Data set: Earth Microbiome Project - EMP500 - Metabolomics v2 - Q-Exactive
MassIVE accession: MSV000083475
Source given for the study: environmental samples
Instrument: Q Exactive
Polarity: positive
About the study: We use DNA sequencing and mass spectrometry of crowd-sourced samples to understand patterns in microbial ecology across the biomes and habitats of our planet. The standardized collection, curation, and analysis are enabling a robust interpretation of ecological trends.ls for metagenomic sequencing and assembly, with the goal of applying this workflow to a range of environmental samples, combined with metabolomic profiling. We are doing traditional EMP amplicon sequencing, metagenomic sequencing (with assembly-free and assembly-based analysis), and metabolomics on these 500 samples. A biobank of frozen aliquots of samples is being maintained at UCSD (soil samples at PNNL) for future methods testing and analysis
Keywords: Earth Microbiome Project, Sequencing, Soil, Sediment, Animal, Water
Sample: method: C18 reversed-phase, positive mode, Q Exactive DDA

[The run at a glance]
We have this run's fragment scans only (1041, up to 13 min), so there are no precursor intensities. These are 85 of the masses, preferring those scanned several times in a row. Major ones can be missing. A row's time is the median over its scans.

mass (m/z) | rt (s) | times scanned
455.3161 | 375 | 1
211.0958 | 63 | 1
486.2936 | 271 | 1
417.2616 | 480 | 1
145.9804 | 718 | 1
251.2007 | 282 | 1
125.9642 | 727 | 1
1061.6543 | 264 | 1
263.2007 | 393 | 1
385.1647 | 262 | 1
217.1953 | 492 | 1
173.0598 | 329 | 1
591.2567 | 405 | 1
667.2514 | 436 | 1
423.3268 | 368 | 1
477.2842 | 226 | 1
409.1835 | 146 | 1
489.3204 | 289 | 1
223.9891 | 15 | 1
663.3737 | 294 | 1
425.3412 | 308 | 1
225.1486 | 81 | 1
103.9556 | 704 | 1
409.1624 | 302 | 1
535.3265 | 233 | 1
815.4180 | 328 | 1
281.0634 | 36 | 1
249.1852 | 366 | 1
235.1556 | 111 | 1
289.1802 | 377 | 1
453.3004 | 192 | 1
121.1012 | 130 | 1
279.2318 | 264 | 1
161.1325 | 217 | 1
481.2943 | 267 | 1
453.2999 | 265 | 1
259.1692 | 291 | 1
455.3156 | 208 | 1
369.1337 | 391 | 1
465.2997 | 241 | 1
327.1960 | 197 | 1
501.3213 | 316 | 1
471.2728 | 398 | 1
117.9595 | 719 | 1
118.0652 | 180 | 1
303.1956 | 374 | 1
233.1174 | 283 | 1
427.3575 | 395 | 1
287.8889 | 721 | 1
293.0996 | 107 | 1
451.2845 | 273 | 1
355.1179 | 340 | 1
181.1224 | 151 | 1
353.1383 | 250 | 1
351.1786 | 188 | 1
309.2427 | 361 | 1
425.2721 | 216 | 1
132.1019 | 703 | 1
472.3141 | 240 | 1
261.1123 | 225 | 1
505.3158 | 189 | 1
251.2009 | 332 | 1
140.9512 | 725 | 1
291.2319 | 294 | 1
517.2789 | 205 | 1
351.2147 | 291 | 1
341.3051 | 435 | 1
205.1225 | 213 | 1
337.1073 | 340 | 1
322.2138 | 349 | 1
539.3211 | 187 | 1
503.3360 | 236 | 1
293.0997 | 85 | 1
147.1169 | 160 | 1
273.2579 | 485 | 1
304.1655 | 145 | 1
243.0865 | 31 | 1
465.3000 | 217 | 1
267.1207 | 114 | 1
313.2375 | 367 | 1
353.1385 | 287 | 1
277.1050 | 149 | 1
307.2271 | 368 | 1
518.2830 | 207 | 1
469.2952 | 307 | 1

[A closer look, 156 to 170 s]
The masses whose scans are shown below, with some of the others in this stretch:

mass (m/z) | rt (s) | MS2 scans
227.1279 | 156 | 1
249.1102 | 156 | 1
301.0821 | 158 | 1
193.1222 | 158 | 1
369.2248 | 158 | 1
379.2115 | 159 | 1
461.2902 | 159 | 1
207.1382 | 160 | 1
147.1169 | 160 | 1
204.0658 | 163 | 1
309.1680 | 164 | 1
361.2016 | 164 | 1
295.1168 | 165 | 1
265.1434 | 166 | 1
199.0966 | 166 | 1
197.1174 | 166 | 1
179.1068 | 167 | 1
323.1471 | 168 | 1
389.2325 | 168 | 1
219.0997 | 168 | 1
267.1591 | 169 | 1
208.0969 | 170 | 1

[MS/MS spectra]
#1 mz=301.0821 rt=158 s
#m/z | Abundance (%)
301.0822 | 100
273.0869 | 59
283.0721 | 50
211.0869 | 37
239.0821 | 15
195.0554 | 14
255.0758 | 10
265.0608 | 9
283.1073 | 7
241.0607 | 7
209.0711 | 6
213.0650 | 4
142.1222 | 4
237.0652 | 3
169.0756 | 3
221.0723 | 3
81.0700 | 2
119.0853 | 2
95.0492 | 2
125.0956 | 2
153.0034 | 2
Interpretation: C15H13N2O5+; most likely C15H12N2O5 as [M+H]+. No structure assigned. Estimated probability 0.98.
Candidates for C15H12N2O5 [M+H]+, with the chance of each:
O=C(O)CC(O)c1nc(C(=O)O)cc2c1[nH]c1ccccc12 (in silico), p=0.19
O=C(O)c1cc2c([nH]c3ccccc32)c(CC(O)C(=O)O)n1 (in silico), p=0.03
none of these, p=0.78
Peak formulas, by exact mass:
m/z 301.0822 C15H13N2O5+ precursor
m/z 283.0721 C15H11N2O4+
m/z 273.0869 C14H13N2O4+
m/z 265.0608 C15H9N2O3+
m/z 255.0758 C14H11N2O3+
m/z 241.0607 C13H9N2O3+
m/z 239.0821 C14H11N2O2+
m/z 237.0652 C14H9N2O2+
m/z 213.0650 C12H9N2O2+
m/z 211.0869 C13H11N2O+
m/z 209.0711 C13H9N2O+
m/z 195.0554 C12H7N2O+
m/z 169.0756 C11H9N2+

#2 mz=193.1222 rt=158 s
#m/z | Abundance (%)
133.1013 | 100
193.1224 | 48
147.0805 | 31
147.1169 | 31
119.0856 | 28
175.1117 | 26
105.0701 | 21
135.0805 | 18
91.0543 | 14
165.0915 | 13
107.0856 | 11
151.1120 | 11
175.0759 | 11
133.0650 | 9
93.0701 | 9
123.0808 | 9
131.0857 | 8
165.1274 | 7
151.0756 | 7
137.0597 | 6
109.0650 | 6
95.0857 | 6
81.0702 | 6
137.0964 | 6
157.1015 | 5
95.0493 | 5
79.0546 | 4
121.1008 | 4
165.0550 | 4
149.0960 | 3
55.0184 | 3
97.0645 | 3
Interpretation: The ion is C12H17O2+. Estimated probability 1.00.
Candidates for C12H18O3 [M+H-H2O]+, with the chance of each:
Jasmonic acid, CCC=CCC1C(=O)CCC1CC(=O)O, p=0.19
none of these, p=0.81
Peak formulas, by exact mass:
m/z 193.1224 C12H17O2+ precursor
m/z 175.1117 C12H15O+
m/z 165.1274 C11H17O+
m/z 165.0915 C10H13O2+
m/z 151.1120 C10H15O+
m/z 151.0756 C9H11O2+
m/z 147.0805 C10H11O+
m/z 137.0964 C9H13O+
m/z 137.0597 C8H9O2+
m/z 135.0805 C9H11O+
m/z 133.0650 C9H9O+
m/z 123.0808 C8H11O+
m/z 119.0856 C9H11+
m/z 109.0650 C7H9O+
m/z 107.0856 C8H11+
m/z 105.0701 C8H9+
m/z 95.0857 C7H11+
m/z 95.0493 C6H7O+
m/z 93.0701 C7H9+
m/z 91.0543 C7H7+
m/z 81.0702 C6H9+
m/z 79.0546 C6H7+

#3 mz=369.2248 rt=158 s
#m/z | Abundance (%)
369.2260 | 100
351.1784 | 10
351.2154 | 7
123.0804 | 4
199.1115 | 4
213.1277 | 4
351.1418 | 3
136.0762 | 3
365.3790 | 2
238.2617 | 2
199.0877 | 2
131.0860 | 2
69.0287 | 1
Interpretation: Small ions: 136.0762 C8H10NO+, 123.0804 C8H11O+. Often a marker: 136.0762 (tyrosine immonium); isomers are possible.

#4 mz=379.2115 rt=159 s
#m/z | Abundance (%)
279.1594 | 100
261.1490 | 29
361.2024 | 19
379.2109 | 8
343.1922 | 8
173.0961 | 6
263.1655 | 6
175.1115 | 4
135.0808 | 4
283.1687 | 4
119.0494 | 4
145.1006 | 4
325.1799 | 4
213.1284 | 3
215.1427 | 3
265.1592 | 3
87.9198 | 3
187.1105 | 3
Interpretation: C21H31O6+; most likely C21H30O6 as [M+H]+. No structure assigned. Estimated probability 0.71.
Candidates for C21H30O6 [M+H]+, with the chance of each:
CC(=O)CC1C(=O)C(O)(CO)C2CCC(C)(C2)C1C=COC(=O)C=C(C)C, p=0.15
none of these, p=0.85
Peak formulas, by exact mass:
m/z 379.2109 C21H31O6+ precursor
m/z 279.1594 C16H23O4+
m/z 261.1490 C16H21O3+
m/z 175.1115 C12H15O+
m/z 173.0961 C12H13O+
m/z 135.0808 C9H11O+

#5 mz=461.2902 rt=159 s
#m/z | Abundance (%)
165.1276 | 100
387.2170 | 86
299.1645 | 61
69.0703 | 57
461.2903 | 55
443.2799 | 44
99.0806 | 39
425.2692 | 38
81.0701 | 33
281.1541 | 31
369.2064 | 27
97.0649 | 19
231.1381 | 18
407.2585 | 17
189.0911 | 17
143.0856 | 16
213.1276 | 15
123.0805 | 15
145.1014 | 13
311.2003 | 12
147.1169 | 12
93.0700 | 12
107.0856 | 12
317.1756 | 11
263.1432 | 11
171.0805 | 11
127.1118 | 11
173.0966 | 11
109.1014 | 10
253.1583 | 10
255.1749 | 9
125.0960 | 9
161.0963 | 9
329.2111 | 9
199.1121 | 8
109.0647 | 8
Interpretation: The ion is C27H41O6+. Estimated probability 1.00.
Peak formulas, by exact mass:
m/z 461.2903 C27H41O6+ precursor
m/z 443.2799 C27H39O5+
m/z 425.2692 C27H37O4+
m/z 407.2585 C27H35O3+
m/z 387.2170 C23H31O5+
m/z 329.2111 C21H29O3+
m/z 317.1756 C19H25O4+
m/z 311.2003 C21H27O2+
m/z 299.1645 C19H23O3+
m/z 255.1749 C18H23O+
m/z 253.1583 C18H21O+
m/z 231.1381 C15H19O2+
m/z 213.1276 C15H17O+
m/z 199.1121 C14H15O+
m/z 189.0911 C12H13O2+
m/z 173.0966 C12H13O+
m/z 171.0805 C12H11O+
m/z 165.1276 C11H17O+
m/z 161.0963 C11H13O+
m/z 143.0856 C11H11+
m/z 127.1118 C8H15O+
m/z 125.0960 C8H13O+
m/z 123.0805 C8H11O+
m/z 109.1014 C8H13+
m/z 109.0647 C7H9O+
m/z 107.0856 C8H11+
m/z 99.0806 C6H11O+
m/z 97.0649 C6H9O+
m/z 93.0700 C7H9+
m/z 81.0701 C6H9+
m/z 69.0703 C5H9+

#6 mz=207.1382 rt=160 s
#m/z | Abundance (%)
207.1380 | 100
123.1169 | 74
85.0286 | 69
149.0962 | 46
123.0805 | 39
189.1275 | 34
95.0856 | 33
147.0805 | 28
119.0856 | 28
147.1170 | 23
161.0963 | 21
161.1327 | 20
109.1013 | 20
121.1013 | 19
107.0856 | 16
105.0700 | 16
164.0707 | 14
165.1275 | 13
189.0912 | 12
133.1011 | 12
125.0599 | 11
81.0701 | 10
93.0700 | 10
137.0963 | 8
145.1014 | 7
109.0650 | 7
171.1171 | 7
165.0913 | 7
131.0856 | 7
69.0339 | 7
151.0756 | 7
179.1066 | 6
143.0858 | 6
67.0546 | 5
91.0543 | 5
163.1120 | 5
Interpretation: The ion is C13H19O2+. Estimated probability 0.99.
Peak formulas, by exact mass:
m/z 207.1380 C13H19O2+ precursor
m/z 189.1275 C13H17O+
m/z 179.1066 C11H15O2+
m/z 165.1275 C11H17O+
m/z 165.0913 C10H13O2+
m/z 163.1120 C11H15O+
m/z 161.0963 C11H13O+
m/z 151.0756 C9H11O2+
m/z 149.0962 C10H13O+
m/z 147.0805 C10H11O+
m/z 143.0858 C11H11+
m/z 137.0963 C9H13O+
m/z 125.0599 C7H9O2+
m/z 123.1169 C9H15+
m/z 123.0805 C8H11O+
m/z 119.0856 C9H11+
m/z 109.1013 C8H13+
m/z 109.0650 C7H9O+
m/z 107.0856 C8H11+
m/z 105.0700 C8H9+
m/z 95.0856 C7H11+
m/z 93.0700 C7H9+
m/z 91.0543 C7H7+
m/z 85.0286 C4H5O2+
m/z 81.0701 C6H9+
m/z 69.0339 C4H5O+
m/z 67.0546 C5H7+

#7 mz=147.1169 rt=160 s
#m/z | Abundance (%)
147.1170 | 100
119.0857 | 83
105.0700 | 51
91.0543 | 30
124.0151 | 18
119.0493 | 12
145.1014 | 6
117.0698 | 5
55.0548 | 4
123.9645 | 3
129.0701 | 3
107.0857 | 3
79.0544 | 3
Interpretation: The ion is C11H15+. Estimated probability 1.00.
Peak formulas, by exact mass:
m/z 119.0857 C9H11+
m/z 117.0698 C9H9+
m/z 105.0700 C8H9+
m/z 91.0543 C7H7+
m/z 55.0548 C4H7+

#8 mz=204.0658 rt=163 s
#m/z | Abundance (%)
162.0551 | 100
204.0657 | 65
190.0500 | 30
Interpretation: C11H10NO3+; most likely C11H9NO3 as [M+H]+. No structure assigned. Estimated probability 0.98.
Candidates for C11H9NO3 [M+H]+, with the chance of each:
methyl 4-oxo-1H-quinoline-2-carboxylate, COC(=O)c1cc(=O)c2ccccc2[nH]1, p=0.25
none of these, p=0.75
Peak formulas, by exact mass:
m/z 204.0657 C11H10NO3+ precursor
m/z 190.0500 C10H8NO3+
m/z 162.0551 C9H8NO2+

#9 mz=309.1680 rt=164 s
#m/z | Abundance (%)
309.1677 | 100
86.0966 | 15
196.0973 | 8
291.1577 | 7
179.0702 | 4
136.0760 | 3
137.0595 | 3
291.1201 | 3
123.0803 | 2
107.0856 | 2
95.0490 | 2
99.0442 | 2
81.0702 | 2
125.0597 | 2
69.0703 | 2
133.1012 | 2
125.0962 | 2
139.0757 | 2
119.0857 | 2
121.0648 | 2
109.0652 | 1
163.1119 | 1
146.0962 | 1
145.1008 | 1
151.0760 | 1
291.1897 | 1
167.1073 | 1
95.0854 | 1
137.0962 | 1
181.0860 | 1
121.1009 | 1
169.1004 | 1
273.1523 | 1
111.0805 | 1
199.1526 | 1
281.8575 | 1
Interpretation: Neutral losses: H2O to 291.1577. Small ions: 167.1073 C10H15O2+, 163.1119 C11H15O+, 146.0962 C10H12N+, 139.0757 C8H11O2+, 137.0962 C9H13O+, 136.0760 C8H10NO+, 125.0962 C8H13O+, 125.0597 C7H9O2+, 123.0803 C8H11O+, 121.0648 C8H9O+, 119.0857 C9H11+, 111.0805 C7H11O+, 109.0652 C7H9O+, 107.0856 C8H11+, 99.0442 C5H7O2+, 95.0854 C7H11+, 95.0490 C6H7O+, 86.0966 C5H12N+, 81.0702 C6H9+, 69.0703 C5H9+. Often a marker: 136.0760 (tyrosine immonium), 86.0966 (leucine or isoleucine immonium); isomers are possible.

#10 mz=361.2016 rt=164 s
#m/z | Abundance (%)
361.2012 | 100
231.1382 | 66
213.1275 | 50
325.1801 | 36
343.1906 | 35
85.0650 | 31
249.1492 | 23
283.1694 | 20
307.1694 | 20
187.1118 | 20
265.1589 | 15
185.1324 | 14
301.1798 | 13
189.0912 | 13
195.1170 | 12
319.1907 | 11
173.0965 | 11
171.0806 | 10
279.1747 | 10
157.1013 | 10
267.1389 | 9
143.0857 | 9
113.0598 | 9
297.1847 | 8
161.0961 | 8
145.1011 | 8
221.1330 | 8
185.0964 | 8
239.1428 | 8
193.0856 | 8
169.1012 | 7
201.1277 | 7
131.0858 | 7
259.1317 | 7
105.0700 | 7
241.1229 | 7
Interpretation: The ion is C21H29O5+. Estimated probability 0.99.
Peak formulas, by exact mass:
m/z 361.2012 C21H29O5+ precursor
m/z 343.1906 C21H27O4+
m/z 325.1801 C21H25O3+
m/z 319.1907 C19H27O4+
m/z 307.1694 C21H23O2+
m/z 301.1798 C19H25O3+
m/z 297.1847 C20H25O2+
m/z 283.1694 C19H23O2+
m/z 279.1747 C20H23O+
m/z 267.1389 C18H19O2+
m/z 265.1589 C19H21O+
m/z 249.1492 C15H21O3+
m/z 241.1229 C16H17O2+
m/z 239.1428 C17H19O+
m/z 231.1382 C15H19O2+
m/z 213.1275 C15H17O+
m/z 201.1277 C14H17O+
m/z 195.1170 C15H15+
m/z 193.0856 C11H13O3+
m/z 189.0912 C12H13O2+
m/z 187.1118 C13H15O+
m/z 185.1324 C14H17+
m/z 185.0964 C13H13O+
m/z 173.0965 C12H13O+
m/z 171.0806 C12H11O+
m/z 169.1012 C13H13+
m/z 161.0961 C11H13O+
m/z 143.0857 C11H11+
m/z 113.0598 C6H9O2+
m/z 105.0700 C8H9+
m/z 85.0650 C5H9O+

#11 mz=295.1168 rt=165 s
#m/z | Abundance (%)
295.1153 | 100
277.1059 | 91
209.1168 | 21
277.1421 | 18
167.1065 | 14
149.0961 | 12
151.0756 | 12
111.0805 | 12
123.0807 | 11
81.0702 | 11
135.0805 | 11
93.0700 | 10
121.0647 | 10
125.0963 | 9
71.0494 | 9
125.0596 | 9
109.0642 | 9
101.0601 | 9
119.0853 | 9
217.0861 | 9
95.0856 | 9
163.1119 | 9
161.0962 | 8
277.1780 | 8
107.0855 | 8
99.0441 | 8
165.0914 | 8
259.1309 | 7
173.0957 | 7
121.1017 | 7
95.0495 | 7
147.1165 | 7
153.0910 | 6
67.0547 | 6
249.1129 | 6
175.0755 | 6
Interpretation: Neutral losses: H2O to 277.1059, C3H2O3 to 209.1168. Small ions: 173.0957 C12H13O+, 165.0914 C10H13O2+, 163.1119 C11H15O+, 151.0756 C9H11O2+, 149.0961 C10H13O+, 135.0805 C9H11O+, 125.0963 C8H13O+, 125.0596 C7H9O2+, 123.0807 C8H11O+, 121.0647 C8H9O+, 119.0853 C9H11+, 111.0805 C7H11O+, 107.0855 C8H11+, 101.0601 C5H9O2+, 99.0441 C5H7O2+, 95.0856 C7H11+, 95.0495 C6H7O+, 93.0700 C7H9+, 81.0702 C6H9+, 71.0494 C4H7O+, 67.0547 C5H7+. Candidate ion formulas, none certain: C14H16N4NaO2+, score 0.12.

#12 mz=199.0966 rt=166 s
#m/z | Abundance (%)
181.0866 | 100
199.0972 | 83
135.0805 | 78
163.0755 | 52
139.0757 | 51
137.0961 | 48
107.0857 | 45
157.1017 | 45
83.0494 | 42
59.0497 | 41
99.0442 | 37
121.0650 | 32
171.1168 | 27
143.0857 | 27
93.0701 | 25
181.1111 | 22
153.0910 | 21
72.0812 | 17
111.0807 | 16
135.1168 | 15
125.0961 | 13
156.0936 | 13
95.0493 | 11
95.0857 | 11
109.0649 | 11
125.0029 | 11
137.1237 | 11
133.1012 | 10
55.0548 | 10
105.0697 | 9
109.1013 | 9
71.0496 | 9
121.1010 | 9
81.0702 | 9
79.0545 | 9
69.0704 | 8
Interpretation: C10H15O4+; most likely C10H14O4 as [M+H]+. No structure assigned. Estimated probability 0.82.
Candidates for C10H14O4 [M+H]+, with the chance of each:
Cephalosporolide B, CC1CCC(=O)C=CC(O)CC(=O)O1, p=0.07
Decarestrictine A, CC1CC2OC2C=CC(O)CC(=O)O1, p=0.04
none of these, p=0.89
Peak formulas, by exact mass:
m/z 199.0972 C10H15O4+ precursor
m/z 181.0866 C10H13O3+
m/z 163.0755 C10H11O2+
m/z 153.0910 C9H13O2+
m/z 139.0757 C8H11O2+
m/z 137.0961 C9H13O+
m/z 135.0805 C9H11O+
m/z 125.0961 C8H13O+
m/z 121.0650 C8H9O+
m/z 111.0807 C7H11O+
m/z 109.1013 C8H13+
m/z 109.0649 C7H9O+
m/z 107.0857 C8H11+
m/z 105.0697 C8H9+
m/z 99.0442 C5H7O2+
m/z 95.0857 C7H11+
m/z 95.0493 C6H7O+
m/z 93.0701 C7H9+
m/z 83.0494 C5H7O+
m/z 81.0702 C6H9+
m/z 79.0545 C6H7+
m/z 71.0496 C4H7O+
m/z 69.0704 C5H9+
m/z 59.0497 C3H7O+
m/z 55.0548 C4H7+

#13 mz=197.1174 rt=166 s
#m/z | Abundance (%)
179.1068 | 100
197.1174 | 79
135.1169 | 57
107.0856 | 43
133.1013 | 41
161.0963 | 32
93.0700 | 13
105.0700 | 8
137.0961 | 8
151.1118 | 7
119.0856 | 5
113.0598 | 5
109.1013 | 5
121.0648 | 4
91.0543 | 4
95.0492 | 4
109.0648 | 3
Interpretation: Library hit: Loliolide; C11H16O3; [M+H]+; C1C(O)CC(C)(C)C2=CC(=O)OC12C.
Peak formulas, by exact mass:
m/z 197.1174 C11H17O3+ precursor
m/z 179.1068 C11H15O2+
m/z 161.0963 C11H13O+
m/z 151.1118 C10H15O+
m/z 137.0961 C9H13O+
m/z 121.0648 C8H9O+
m/z 119.0856 C9H11+
m/z 113.0598 C6H9O2+
m/z 109.1013 C8H13+
m/z 109.0648 C7H9O+
m/z 107.0856 C8H11+
m/z 105.0700 C8H9+
m/z 95.0492 C6H7O+
m/z 93.0700 C7H9+
m/z 91.0543 C7H7+

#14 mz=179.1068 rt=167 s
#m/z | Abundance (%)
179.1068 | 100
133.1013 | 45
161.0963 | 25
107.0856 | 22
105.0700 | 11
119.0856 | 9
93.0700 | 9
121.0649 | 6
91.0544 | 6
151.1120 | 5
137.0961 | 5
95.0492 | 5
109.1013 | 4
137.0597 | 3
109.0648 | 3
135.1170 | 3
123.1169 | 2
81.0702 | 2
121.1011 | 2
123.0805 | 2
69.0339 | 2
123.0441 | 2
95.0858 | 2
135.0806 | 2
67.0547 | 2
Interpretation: Comes out with scan 13, and the two masses fit one molecule, C11H16O3, as [M+H]+ there and [M+H-H2O]+ here. So this ion is probably C11H15O2+.
Peak formulas, by exact mass:
m/z 179.1068 C11H15O2+ precursor
m/z 161.0963 C11H13O+
m/z 151.1120 C10H15O+
m/z 137.0961 C9H13O+
m/z 137.0597 C8H9O2+
m/z 123.1169 C9H15+
m/z 123.0805 C8H11O+
m/z 121.0649 C8H9O+
m/z 119.0856 C9H11+
m/z 109.1013 C8H13+
m/z 109.0648 C7H9O+
m/z 107.0856 C8H11+
m/z 105.0700 C8H9+
m/z 95.0492 C6H7O+
m/z 93.0700 C7H9+
m/z 91.0544 C7H7+
m/z 81.0702 C6H9+
m/z 69.0339 C4H5O+

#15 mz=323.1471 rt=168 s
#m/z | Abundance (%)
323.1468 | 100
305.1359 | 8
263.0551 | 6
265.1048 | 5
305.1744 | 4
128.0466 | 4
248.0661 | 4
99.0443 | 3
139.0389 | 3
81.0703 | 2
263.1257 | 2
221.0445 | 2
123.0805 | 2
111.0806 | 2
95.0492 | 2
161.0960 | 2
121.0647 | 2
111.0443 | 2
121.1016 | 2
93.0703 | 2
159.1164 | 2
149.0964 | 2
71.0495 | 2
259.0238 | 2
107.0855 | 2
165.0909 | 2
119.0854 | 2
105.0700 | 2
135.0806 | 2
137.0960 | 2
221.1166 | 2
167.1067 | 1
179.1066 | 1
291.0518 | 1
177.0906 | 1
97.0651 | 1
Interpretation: Tentative composition C15H24NaO6+. Estimated probability 0.78.
Peak formulas, by exact mass:
m/z 323.1468 C15H24NaO6+ precursor
m/z 305.1359 C15H22NaO5+
m/z 265.1048 C12H18NaO5+
m/z 263.1257 C13H20NaO4+
m/z 221.1166 C13H17O3+
m/z 179.1066 C11H15O2+
m/z 177.0906 C11H13O2+
m/z 167.1067 C10H15O2+
m/z 165.0909 C10H13O2+
m/z 161.0960 C11H13O+
m/z 149.0964 C10H13O+
m/z 139.0389 C7H7O3+
m/z 137.0960 C9H13O+
m/z 135.0806 C9H11O+
m/z 123.0805 C8H11O+
m/z 121.0647 C8H9O+
m/z 119.0854 C9H11+
m/z 111.0806 C7H11O+
m/z 111.0443 C6H7O2+
m/z 107.0855 C8H11+
m/z 105.0700 C8H9+
m/z 99.0443 C5H7O2+
m/z 97.0651 C6H9O+
m/z 95.0492 C6H7O+
m/z 93.0703 C7H9+
m/z 81.0703 C6H9+
m/z 71.0495 C4H7O+

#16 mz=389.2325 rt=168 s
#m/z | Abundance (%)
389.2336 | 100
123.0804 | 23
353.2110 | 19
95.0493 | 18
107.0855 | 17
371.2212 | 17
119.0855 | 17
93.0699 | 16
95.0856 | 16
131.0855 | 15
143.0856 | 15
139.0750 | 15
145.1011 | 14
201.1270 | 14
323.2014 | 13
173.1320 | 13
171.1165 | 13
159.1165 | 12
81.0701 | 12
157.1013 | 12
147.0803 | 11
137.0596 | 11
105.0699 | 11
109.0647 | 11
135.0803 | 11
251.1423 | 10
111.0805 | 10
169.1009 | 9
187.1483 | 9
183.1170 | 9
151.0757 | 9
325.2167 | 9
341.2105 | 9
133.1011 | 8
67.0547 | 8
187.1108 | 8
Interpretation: The ion is C23H33O5+. Estimated probability 1.00.
Peak formulas, by exact mass:
m/z 389.2336 C23H33O5+ precursor
m/z 371.2212 C23H31O4+
m/z 353.2110 C23H29O3+
m/z 341.2105 C22H29O3+
m/z 325.2167 C22H29O2+
m/z 323.2014 C22H27O2+
m/z 201.1270 C14H17O+
m/z 187.1483 C14H19+
m/z 183.1170 C14H15+
m/z 169.1009 C13H13+
m/z 151.0757 C9H11O2+
m/z 147.0803 C10H11O+
m/z 143.0856 C11H11+
m/z 139.0750 C8H11O2+
m/z 137.0596 C8H9O2+
m/z 135.0803 C9H11O+
m/z 123.0804 C8H11O+
m/z 119.0855 C9H11+
m/z 111.0805 C7H11O+
m/z 109.0647 C7H9O+
m/z 107.0855 C8H11+
m/z 105.0699 C8H9+
m/z 95.0856 C7H11+
m/z 95.0493 C6H7O+
m/z 93.0699 C7H9+
m/z 81.0701 C6H9+
m/z 67.0547 C5H7+

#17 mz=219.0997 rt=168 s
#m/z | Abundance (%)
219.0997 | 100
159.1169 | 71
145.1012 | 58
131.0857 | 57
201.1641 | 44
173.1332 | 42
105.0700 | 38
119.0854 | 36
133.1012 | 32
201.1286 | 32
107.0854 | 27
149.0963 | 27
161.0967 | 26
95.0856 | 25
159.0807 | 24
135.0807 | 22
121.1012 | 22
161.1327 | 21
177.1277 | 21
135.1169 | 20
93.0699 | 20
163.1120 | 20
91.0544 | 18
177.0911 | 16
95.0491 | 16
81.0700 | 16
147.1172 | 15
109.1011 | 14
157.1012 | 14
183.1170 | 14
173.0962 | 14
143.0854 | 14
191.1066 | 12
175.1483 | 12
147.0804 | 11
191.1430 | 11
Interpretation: Elutes with scan 13, and together they fit one molecule, C11H16O3, as [M+H]+ there and [M+Na]+ here. The ion is then C11H16NaO3+.
Peak formulas, by exact mass:
m/z 219.0997 C11H16NaO3+ precursor
m/z 177.0911 C11H13O2+
m/z 161.0967 C11H13O+
m/z 159.0807 C11H11O+
m/z 149.0963 C10H13O+
m/z 147.0804 C10H11O+
m/z 143.0854 C11H11+
m/z 135.0807 C9H11O+
m/z 119.0854 C9H11+
m/z 109.1011 C8H13+
m/z 107.0854 C8H11+
m/z 105.0700 C8H9+
m/z 95.0856 C7H11+
m/z 95.0491 C6H7O+
m/z 93.0699 C7H9+
m/z 91.0544 C7H7+
m/z 81.0700 C6H9+

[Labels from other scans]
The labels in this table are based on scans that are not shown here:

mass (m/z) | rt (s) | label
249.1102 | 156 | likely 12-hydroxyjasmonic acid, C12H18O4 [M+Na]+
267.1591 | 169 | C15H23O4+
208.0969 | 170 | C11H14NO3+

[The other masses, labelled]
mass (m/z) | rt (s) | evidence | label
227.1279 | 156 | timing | probably [M+H]+ of the molecule that gives 249.1102 (likely 12-hydroxyjasmonic acid)
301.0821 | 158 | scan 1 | probably C15H12N2O5 [M+H]+
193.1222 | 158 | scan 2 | C12H17O2+
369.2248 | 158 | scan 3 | unassigned
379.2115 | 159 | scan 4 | probably C21H30O6 [M+H]+
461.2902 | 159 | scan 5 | C27H41O6+
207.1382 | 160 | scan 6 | C13H19O2+
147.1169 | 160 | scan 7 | C11H15+
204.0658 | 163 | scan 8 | probably C11H9NO3 [M+H]+
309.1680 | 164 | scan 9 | unassigned
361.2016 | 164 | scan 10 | C21H29O5+
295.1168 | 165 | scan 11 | unassigned
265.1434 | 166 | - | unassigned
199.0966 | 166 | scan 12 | probably C10H14O4 [M+H]+
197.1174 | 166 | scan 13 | putatively Loliolide, C11H16O3 [M+H]+
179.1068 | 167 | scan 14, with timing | probably [M+H-H2O]+ of the molecule that gives 197.1174 (putatively Loliolide)
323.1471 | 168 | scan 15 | tentatively C15H24NaO6+
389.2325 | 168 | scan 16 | C23H33O5+
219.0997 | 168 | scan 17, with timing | probably [M+Na]+ of the molecule that gives 197.1174 (putatively Loliolide)

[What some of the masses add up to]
- At 156 s, 2 masses probably come from one molecule, likely 12-hydroxyjasmonic acid (C12H18O4): 249.1102 [M+Na]+ and 227.1279 [M+H]+.
- At 166 s, 3 masses probably come from one molecule, putatively Loliolide (C11H16O3): 197.1174 [M+H]+, 219.0997 [M+Na]+ and 179.1068 [M+H-H2O]+.